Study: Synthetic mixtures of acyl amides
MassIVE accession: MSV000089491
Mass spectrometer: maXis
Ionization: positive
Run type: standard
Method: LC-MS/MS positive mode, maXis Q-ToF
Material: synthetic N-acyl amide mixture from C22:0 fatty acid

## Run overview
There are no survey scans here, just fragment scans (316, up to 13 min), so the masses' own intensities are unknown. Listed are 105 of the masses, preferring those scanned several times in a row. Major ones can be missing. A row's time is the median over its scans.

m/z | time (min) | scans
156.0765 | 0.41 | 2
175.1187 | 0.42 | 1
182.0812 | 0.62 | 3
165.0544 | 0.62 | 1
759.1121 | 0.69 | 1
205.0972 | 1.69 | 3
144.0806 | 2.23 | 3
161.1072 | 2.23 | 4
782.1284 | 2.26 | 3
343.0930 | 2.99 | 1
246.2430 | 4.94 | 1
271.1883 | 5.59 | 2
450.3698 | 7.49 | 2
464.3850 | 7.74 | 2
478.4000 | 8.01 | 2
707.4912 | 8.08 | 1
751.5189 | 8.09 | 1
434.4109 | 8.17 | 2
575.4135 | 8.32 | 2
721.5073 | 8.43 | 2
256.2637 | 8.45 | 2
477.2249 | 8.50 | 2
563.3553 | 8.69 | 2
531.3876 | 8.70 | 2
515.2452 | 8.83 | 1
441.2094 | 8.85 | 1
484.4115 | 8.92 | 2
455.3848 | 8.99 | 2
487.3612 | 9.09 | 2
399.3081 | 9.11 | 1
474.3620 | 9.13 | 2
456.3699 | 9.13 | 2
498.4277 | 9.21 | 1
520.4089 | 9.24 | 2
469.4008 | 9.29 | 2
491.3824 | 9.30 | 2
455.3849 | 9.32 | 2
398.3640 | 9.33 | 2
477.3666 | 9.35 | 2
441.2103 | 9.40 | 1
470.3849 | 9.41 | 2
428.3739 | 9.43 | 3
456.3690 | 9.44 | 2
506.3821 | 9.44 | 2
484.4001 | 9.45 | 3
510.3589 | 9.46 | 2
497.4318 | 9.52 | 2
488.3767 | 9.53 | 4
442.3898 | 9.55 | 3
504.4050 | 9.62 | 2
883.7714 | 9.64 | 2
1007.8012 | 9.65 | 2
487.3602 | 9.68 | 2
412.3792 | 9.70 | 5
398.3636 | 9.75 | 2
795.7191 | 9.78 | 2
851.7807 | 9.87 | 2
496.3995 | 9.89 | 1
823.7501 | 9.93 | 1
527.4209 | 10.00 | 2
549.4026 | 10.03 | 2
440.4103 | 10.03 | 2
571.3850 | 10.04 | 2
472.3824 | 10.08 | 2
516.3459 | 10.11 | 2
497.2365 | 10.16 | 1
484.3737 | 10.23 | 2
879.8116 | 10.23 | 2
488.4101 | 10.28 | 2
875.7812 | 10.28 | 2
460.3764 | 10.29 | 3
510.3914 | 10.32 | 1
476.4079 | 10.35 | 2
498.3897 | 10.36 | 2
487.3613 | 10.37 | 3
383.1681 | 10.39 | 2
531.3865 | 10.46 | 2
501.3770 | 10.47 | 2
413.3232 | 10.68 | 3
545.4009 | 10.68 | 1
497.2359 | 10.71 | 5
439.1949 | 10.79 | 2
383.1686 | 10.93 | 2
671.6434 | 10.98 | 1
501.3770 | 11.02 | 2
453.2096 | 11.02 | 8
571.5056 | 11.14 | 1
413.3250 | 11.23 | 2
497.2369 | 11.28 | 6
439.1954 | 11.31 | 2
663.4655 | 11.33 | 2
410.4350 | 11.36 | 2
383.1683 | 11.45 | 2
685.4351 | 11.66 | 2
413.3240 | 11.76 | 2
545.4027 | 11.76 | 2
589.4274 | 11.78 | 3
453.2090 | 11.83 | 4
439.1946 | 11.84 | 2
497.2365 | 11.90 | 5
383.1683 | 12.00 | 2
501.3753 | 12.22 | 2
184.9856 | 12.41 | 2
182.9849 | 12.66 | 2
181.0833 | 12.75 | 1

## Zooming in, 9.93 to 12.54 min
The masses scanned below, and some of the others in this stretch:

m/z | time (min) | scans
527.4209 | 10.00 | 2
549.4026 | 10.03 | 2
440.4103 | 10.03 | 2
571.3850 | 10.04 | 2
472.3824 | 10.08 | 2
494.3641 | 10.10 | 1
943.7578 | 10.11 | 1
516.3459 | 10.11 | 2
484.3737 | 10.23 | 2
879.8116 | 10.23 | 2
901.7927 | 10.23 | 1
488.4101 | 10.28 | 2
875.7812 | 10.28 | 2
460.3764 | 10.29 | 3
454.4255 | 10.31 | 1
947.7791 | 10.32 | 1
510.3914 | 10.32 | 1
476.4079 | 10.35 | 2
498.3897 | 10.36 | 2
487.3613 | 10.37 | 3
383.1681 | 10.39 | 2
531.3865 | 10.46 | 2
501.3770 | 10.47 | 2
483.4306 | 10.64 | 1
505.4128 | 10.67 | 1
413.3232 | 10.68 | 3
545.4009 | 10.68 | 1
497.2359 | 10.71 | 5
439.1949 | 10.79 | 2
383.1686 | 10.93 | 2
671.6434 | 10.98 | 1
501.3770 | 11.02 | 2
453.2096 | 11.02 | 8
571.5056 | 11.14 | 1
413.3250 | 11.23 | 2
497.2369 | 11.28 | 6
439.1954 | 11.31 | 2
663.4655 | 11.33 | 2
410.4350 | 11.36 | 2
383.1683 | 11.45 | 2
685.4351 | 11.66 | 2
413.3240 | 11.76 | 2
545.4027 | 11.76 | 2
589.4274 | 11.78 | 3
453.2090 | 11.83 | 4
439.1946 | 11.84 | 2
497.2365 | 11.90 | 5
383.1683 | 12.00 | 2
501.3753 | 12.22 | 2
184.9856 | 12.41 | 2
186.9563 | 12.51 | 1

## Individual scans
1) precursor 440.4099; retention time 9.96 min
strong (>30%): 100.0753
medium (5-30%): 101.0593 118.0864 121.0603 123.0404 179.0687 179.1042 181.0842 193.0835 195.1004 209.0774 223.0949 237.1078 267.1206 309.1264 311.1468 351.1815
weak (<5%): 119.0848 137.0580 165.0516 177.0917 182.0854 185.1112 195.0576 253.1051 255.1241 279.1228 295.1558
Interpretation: C27H54NO3+; most likely C27H53NO3 as [M+H]+. No structure assigned.
Possible structures for C27H53NO3 [M+H]+ (probability):
CCCCCCCCCCCCCCCCCCCCCC(=O)NCCCCC(=O)O (in silico), p=17%
none of these, p=83%
Peak formulas, by exact mass:
m/z 100.0753 C5H10NO+
m/z 101.0593 C5H9O2+
m/z 118.0864 C5H12NO2+

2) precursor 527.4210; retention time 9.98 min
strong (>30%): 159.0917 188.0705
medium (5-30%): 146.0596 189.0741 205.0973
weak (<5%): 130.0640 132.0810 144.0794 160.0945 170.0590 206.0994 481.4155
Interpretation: Level 2: C33H54N2O3 | [M+H]+ | CCCCCCCCCCCCCCCCCCCCCC(=O)NC(Cc1c[nH]c2ccccc12)C(=O)O The spectrum does not place double bonds or branches.
Peak formulas, by exact mass:
m/z 130.0640 C9H8N+
m/z 132.0810 C9H10N+
m/z 146.0596 C9H8NO+
m/z 159.0917 C10H11N2+
m/z 170.0590 C11H8NO+
m/z 188.0705 C11H10NO2+
m/z 205.0973 C11H13N2O2+
m/z 481.4155 C32H53N2O+ (CH2O2 lost)

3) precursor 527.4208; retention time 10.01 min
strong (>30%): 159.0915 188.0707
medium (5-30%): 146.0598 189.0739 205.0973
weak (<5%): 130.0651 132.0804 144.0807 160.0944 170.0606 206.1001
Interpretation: Level 2: C33H54N2O3 | [M+H]+ | CCCCCCCCCCCCCCCCCCCCCC(=O)NC(Cc1c[nH]c2ccccc12)C(=O)O Branching and double-bond position are not determined by this spectrum.
Peak formulas, by exact mass:
m/z 130.0651 C9H8N+
m/z 132.0804 C9H10N+
m/z 144.0807 C10H10N+
m/z 146.0598 C9H8NO+
m/z 159.0915 C10H11N2+
m/z 170.0606 C11H8NO+
m/z 188.0707 C11H10NO2+
m/z 205.0973 C11H13N2O2+

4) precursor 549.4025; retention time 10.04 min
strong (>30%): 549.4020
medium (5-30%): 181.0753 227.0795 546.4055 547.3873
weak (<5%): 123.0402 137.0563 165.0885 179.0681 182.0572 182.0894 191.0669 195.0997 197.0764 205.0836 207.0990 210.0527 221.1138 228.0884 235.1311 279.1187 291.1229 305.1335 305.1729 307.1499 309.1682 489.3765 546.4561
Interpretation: Elutes with scan 2, and the two masses fit one molecule, C33H54N2O3, as [M+H]+ there and [M+Na]+ here. So this ion is probably C33H54N2NaO3+.
Peak formulas, by exact mass:
m/z 137.0563 C6H10NaO2+
m/z 165.0885 C8H14NaO2+
m/z 181.0753 C12H9N2+
m/z 182.0572 C10H9NNaO+
m/z 191.0669 C9H12NaO3+
m/z 205.0836 C10H14NaO3+
m/z 207.0990 C10H16NaO3+
m/z 210.0527 C11H9NNaO2+
m/z 221.1138 C11H18NaO3+
m/z 227.0795 C11H12N2NaO2+
m/z 549.4020 precursor

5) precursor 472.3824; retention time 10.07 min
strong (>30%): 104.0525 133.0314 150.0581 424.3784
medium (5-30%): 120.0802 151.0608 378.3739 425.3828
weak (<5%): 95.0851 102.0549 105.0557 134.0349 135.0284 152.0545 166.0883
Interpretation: Ion formula C27H54NO3S+; adduct and structure open. Class: Carboxylic acids and derivatives.
Peak formulas, by exact mass:
m/z 102.0549 C4H8NO2+
m/z 104.0525 C4H10NS+
m/z 120.0802 C8H10N+
m/z 133.0314 C5H9O2S+
m/z 150.0581 C5H12NO2S+
m/z 424.3784 C26H50NO3+ (CH4S lost)

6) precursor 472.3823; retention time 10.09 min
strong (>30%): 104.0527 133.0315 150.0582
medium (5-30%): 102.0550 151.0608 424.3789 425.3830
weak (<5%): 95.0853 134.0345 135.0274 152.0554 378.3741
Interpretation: Ion formula C27H54NO3S+; adduct and structure open.
Peak formulas, by exact mass:
m/z 102.0550 C4H8NO2+
m/z 104.0527 C4H10NS+
m/z 133.0315 C5H9O2S+
m/z 150.0582 C5H12NO2S+
m/z 424.3789 C26H50NO3+ (CH4S lost)

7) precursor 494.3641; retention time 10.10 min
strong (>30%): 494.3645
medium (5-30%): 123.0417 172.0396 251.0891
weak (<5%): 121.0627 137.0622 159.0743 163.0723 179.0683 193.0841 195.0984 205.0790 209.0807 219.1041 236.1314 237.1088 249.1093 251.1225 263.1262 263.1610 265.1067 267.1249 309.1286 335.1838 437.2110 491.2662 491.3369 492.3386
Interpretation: Ion formula C27H53NNaO3S+; adduct and structure open. This ion alone may not settle the call.

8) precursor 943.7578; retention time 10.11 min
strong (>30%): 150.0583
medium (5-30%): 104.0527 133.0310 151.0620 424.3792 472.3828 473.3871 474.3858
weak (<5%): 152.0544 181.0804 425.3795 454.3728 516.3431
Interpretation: C54H107N2O6S2+; most likely C27H53NO3S as [2M+H]+. No structure assigned. This ion alone may not settle the call.
Peak formulas, by exact mass:
m/z 104.0527 C4H10NS+
m/z 133.0310 C5H9O2S+
m/z 150.0583 C5H12NO2S+
m/z 152.0544 C4H10NO5+
m/z 424.3792 C29H48N2+•
m/z 472.3828 C30H52N2S+•

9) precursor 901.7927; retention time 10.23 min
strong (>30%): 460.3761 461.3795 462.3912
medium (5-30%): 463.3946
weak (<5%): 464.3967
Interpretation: Tentative composition C54H106N2NaO6+. This ion alone may not settle the call.
Peak formulas, by exact mass:
m/z 462.3912 C27H53NNaO3+

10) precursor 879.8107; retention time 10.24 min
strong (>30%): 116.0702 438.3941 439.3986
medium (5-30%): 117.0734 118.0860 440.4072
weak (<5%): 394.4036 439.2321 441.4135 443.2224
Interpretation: Tentative composition C54H107N2O6+.
Possible structures for C27H53NO3 [2M+H]+ (probability):
Val-C22:0, CCCCCCCCCCCCCCCCCCCCCC(=O)NC(C(=O)O)C(C)C (in silico), p=17%
none of these, p=83%
Peak formulas, by exact mass:
m/z 116.0702 C5H10NO2+
m/z 118.0860 C5H12NO2+
m/z 438.3941 C27H52NO3+
m/z 440.4072 C27H54NO3+

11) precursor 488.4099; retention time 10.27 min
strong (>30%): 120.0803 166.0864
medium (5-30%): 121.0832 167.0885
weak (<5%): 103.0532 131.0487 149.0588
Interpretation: Level 2: Phe-C22:0 | C31H53NO3 | [M+H]+ | CCCCCCCCCCCCCCCCCCCCCC(=O)NC(Cc1ccccc1)C(=O)O The spectrum does not place double bonds or branches.
Peak formulas, by exact mass:
m/z 103.0532 C8H7+
m/z 120.0803 C8H10N+
m/z 131.0487 C9H7O+
m/z 149.0588 C9H9O2+
m/z 166.0864 C9H12NO2+

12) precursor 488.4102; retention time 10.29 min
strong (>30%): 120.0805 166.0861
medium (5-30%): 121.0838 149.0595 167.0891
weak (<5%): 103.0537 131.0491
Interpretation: Neutral formula C31H53NO3 ([M+H]+); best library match Phe-C22:0, SMILES CCCCCCCCCCCCCCCCCCCCCC(=O)NC(Cc1ccccc1)C(=O)O. The spectrum does not place double bonds or branches.
Peak formulas, by exact mass:
m/z 103.0537 C8H7+
m/z 120.0805 C8H10N+
m/z 131.0491 C9H7O+
m/z 149.0595 C9H9O2+
m/z 166.0861 C9H12NO2+

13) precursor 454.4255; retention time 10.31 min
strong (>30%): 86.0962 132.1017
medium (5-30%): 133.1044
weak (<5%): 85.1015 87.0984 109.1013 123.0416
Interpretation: [M+H]+ of C28H55NO3; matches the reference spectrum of CCCCCCCCCCCCCCCCCCCCCC(=O)NC(CC(C)C)C(=O)O. Chain isomers are possible.
Peak formulas, by exact mass:
m/z 85.1015 C6H13+
m/z 86.0962 C5H12N+
m/z 109.1013 C8H13+
m/z 132.1017 C6H14NO2+

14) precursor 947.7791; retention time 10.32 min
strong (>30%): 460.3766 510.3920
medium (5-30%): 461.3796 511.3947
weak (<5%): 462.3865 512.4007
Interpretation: Tentative composition C53H108N2O9P+.
Peak formulas, by exact mass:
m/z 460.3766 C29H50NO3+

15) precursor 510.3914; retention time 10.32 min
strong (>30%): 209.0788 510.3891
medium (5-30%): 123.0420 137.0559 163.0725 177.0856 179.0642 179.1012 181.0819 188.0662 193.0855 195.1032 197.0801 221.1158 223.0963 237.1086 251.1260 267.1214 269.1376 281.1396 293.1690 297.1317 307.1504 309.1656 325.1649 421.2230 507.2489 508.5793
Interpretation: Appears at about the same time as scan 11, and together they fit one molecule, C31H53NO3, as [M+H]+ there and [M+Na]+ here. So this ion is probably C31H53NNaO3+.

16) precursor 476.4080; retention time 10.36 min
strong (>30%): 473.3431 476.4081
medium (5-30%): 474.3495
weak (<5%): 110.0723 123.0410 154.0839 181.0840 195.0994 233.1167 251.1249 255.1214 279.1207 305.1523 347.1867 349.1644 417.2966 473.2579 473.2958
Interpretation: Appears at about the same time as scan 13, and together they fit one molecule, C28H55NO3, as [M+H]+ there and [M+Na]+ here. So this ion is probably C28H55NNaO3+.

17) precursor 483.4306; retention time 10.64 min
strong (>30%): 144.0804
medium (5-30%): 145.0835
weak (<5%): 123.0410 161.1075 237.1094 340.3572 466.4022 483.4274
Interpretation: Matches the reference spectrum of Tryptamide 482.4. Formula C32H54N2O, ion [M+H]+, structure CCCCCCCCCCCCCCCCCCCCCC(=O)NCCc1c[nH]c2ccccc12. Chain, branch and double-bond positions are not determined.
Peak formulas, by exact mass:
m/z 144.0804 C10H10N+
m/z 161.1075 C10H13N2+
m/z 340.3572 C22H46NO+ (C10H9N lost)
m/z 466.4022 C32H52NO+ (NH3 lost)
m/z 483.4274 precursor

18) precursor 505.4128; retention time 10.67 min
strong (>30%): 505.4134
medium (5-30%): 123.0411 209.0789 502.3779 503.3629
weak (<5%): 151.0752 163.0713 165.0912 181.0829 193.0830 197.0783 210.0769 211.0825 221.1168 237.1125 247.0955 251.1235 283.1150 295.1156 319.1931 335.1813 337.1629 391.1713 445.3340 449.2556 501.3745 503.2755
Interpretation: Appears at about the same time as scan 17, and together they fit one molecule, C32H54N2O, as [M+H]+ there and [M+Na]+ here. The ion is then C32H54N2NaO+.

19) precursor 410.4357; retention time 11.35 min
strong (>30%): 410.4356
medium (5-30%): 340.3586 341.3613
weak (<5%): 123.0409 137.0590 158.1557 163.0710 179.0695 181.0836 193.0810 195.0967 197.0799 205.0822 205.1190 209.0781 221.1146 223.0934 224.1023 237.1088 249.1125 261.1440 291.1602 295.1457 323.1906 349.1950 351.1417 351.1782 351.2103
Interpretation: Tentative composition C27H56NO+. This scan alone may not settle the call.

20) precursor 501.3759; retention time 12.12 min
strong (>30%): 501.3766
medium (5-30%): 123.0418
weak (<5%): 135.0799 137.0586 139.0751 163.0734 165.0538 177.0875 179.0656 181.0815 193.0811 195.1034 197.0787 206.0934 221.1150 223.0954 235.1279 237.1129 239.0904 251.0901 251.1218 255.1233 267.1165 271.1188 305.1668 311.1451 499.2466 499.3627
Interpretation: Low-mass fragments fit 139.0751 C8H11O2+, 135.0799 C9H11O+.

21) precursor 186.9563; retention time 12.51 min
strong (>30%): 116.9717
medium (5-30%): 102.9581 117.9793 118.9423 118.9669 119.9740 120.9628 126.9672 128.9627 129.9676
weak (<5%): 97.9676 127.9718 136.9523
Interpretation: Reads as inorganic or metal-containing ion.

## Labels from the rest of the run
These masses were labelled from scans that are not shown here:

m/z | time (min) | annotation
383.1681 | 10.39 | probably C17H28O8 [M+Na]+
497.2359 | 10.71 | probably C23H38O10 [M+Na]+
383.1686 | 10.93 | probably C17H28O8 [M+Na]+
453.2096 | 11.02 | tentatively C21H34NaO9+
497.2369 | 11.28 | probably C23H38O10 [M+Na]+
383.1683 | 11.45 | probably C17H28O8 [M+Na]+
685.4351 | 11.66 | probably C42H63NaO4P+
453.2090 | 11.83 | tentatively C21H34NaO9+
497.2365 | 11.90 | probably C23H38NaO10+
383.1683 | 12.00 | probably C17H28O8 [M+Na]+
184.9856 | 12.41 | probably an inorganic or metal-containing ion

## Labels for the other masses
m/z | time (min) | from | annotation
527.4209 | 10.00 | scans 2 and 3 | putatively CCCCCCCCCCCCCCCCCCCCCC(=O)NC(Cc1c[nH]c2ccccc12)C(=O)O or an isomer, C33H54N2O3 [M+H]+
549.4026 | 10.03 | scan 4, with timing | probably [M+Na]+ of the molecule that gives 527.4209 (C33H54N2O3)
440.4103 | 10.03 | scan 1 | probably C27H53NO3 [M+H]+
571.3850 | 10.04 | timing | probably [M+2Na-H]+ of the molecule that gives 527.4209 (C33H54N2O3)
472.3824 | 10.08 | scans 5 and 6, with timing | probably [M+H]+ of the molecule that gives 943.7578 (C27H53NO3S)
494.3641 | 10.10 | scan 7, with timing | probably [M+Na]+ of the molecule that gives 943.7578 (C27H53NO3S)
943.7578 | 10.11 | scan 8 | probably C27H53NO3S [2M+H]+
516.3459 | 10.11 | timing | probably [M+2Na-H]+ of the molecule that gives 943.7578 (C27H53NO3S)
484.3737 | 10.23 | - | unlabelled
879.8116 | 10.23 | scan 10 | tentatively C54H107N2O6+
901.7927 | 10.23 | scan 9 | tentatively C54H106N2NaO6+
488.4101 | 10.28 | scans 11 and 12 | putatively Phe-C22:0 or an isomer, C31H53NO3 [M+H]+
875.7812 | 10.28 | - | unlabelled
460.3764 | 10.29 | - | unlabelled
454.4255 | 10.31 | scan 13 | putatively CCCCCCCCCCCCCCCCCCCCCC(=O)NC(CC(C)C)C(=O)O or an isomer, C28H55NO3 [M+H]+
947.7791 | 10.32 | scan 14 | tentatively C53H108N2O9P+
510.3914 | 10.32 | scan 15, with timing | probably [M+Na]+ of the molecule that gives 488.4101 (putatively Phe-C22:0 or an isomer)
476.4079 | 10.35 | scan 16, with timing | probably [M+Na]+ of the molecule that gives 454.4255 (putatively CCCCCCCCCCCCCCCCCCCCCC(=O)NC(CC(C)C)C(=O)O or an isomer)
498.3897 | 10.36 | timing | probably [M+2Na-H]+ of the molecule that gives 454.4255 (putatively CCCCCCCCCCCCCCCCCCCCCC(=O)NC(CC(C)C)C(=O)O or an isomer)
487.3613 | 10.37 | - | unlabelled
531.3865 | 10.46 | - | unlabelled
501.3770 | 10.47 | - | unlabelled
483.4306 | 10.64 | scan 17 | putatively Tryptamide 482.4 or an isomer, C32H54N2O [M+H]+
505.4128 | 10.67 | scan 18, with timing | probably [M+Na]+ of the molecule that gives 483.4306 (putatively Tryptamide 482.4 or an isomer)
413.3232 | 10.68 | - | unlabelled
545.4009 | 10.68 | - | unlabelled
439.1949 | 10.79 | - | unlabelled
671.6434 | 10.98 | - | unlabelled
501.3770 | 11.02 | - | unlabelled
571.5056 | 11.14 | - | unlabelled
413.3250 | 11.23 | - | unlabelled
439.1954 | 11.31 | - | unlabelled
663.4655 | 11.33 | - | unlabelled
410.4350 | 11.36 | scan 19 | tentatively C27H56NO+
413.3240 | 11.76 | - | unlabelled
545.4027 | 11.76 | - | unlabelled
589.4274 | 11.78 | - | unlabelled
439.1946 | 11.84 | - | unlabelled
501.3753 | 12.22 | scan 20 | unlabelled
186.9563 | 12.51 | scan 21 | probably an inorganic or metal-containing ion

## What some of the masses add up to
- At 10.00 min, 3 masses probably come from one molecule, putatively CCCCCCCCCCCCCCCCCCCCCC(=O)NC(Cc1c[nH]c2ccccc12)C(=O)O or an isomer (C33H54N2O3): 527.4209 [M+H]+, 549.4026 [M+Na]+ and 571.3850 [M+2Na-H]+.
- At 10.11 min, 4 masses probably come from one molecule, C27H53NO3S: 943.7578 [2M+H]+, 472.3824 [M+H]+, 494.3641 [M+Na]+ and 516.3459 [M+2Na-H]+.
- At 10.28 min, 2 masses probably come from one molecule, putatively Phe-C22:0 or an isomer (C31H53NO3): 488.4101 [M+H]+ and 510.3914 [M+Na]+.
- At 10.31 min, 3 masses probably come from one molecule, putatively CCCCCCCCCCCCCCCCCCCCCC(=O)NC(CC(C)C)C(=O)O or an isomer (C28H55NO3): 454.4255 [M+H]+, 476.4079 [M+Na]+ and 498.3897 [M+2Na-H]+.
- At 10.64 min, 2 masses probably come from one molecule, putatively Tryptamide 482.4 or an isomer (C32H54N2O): 483.4306 [M+H]+ and 505.4128 [M+Na]+.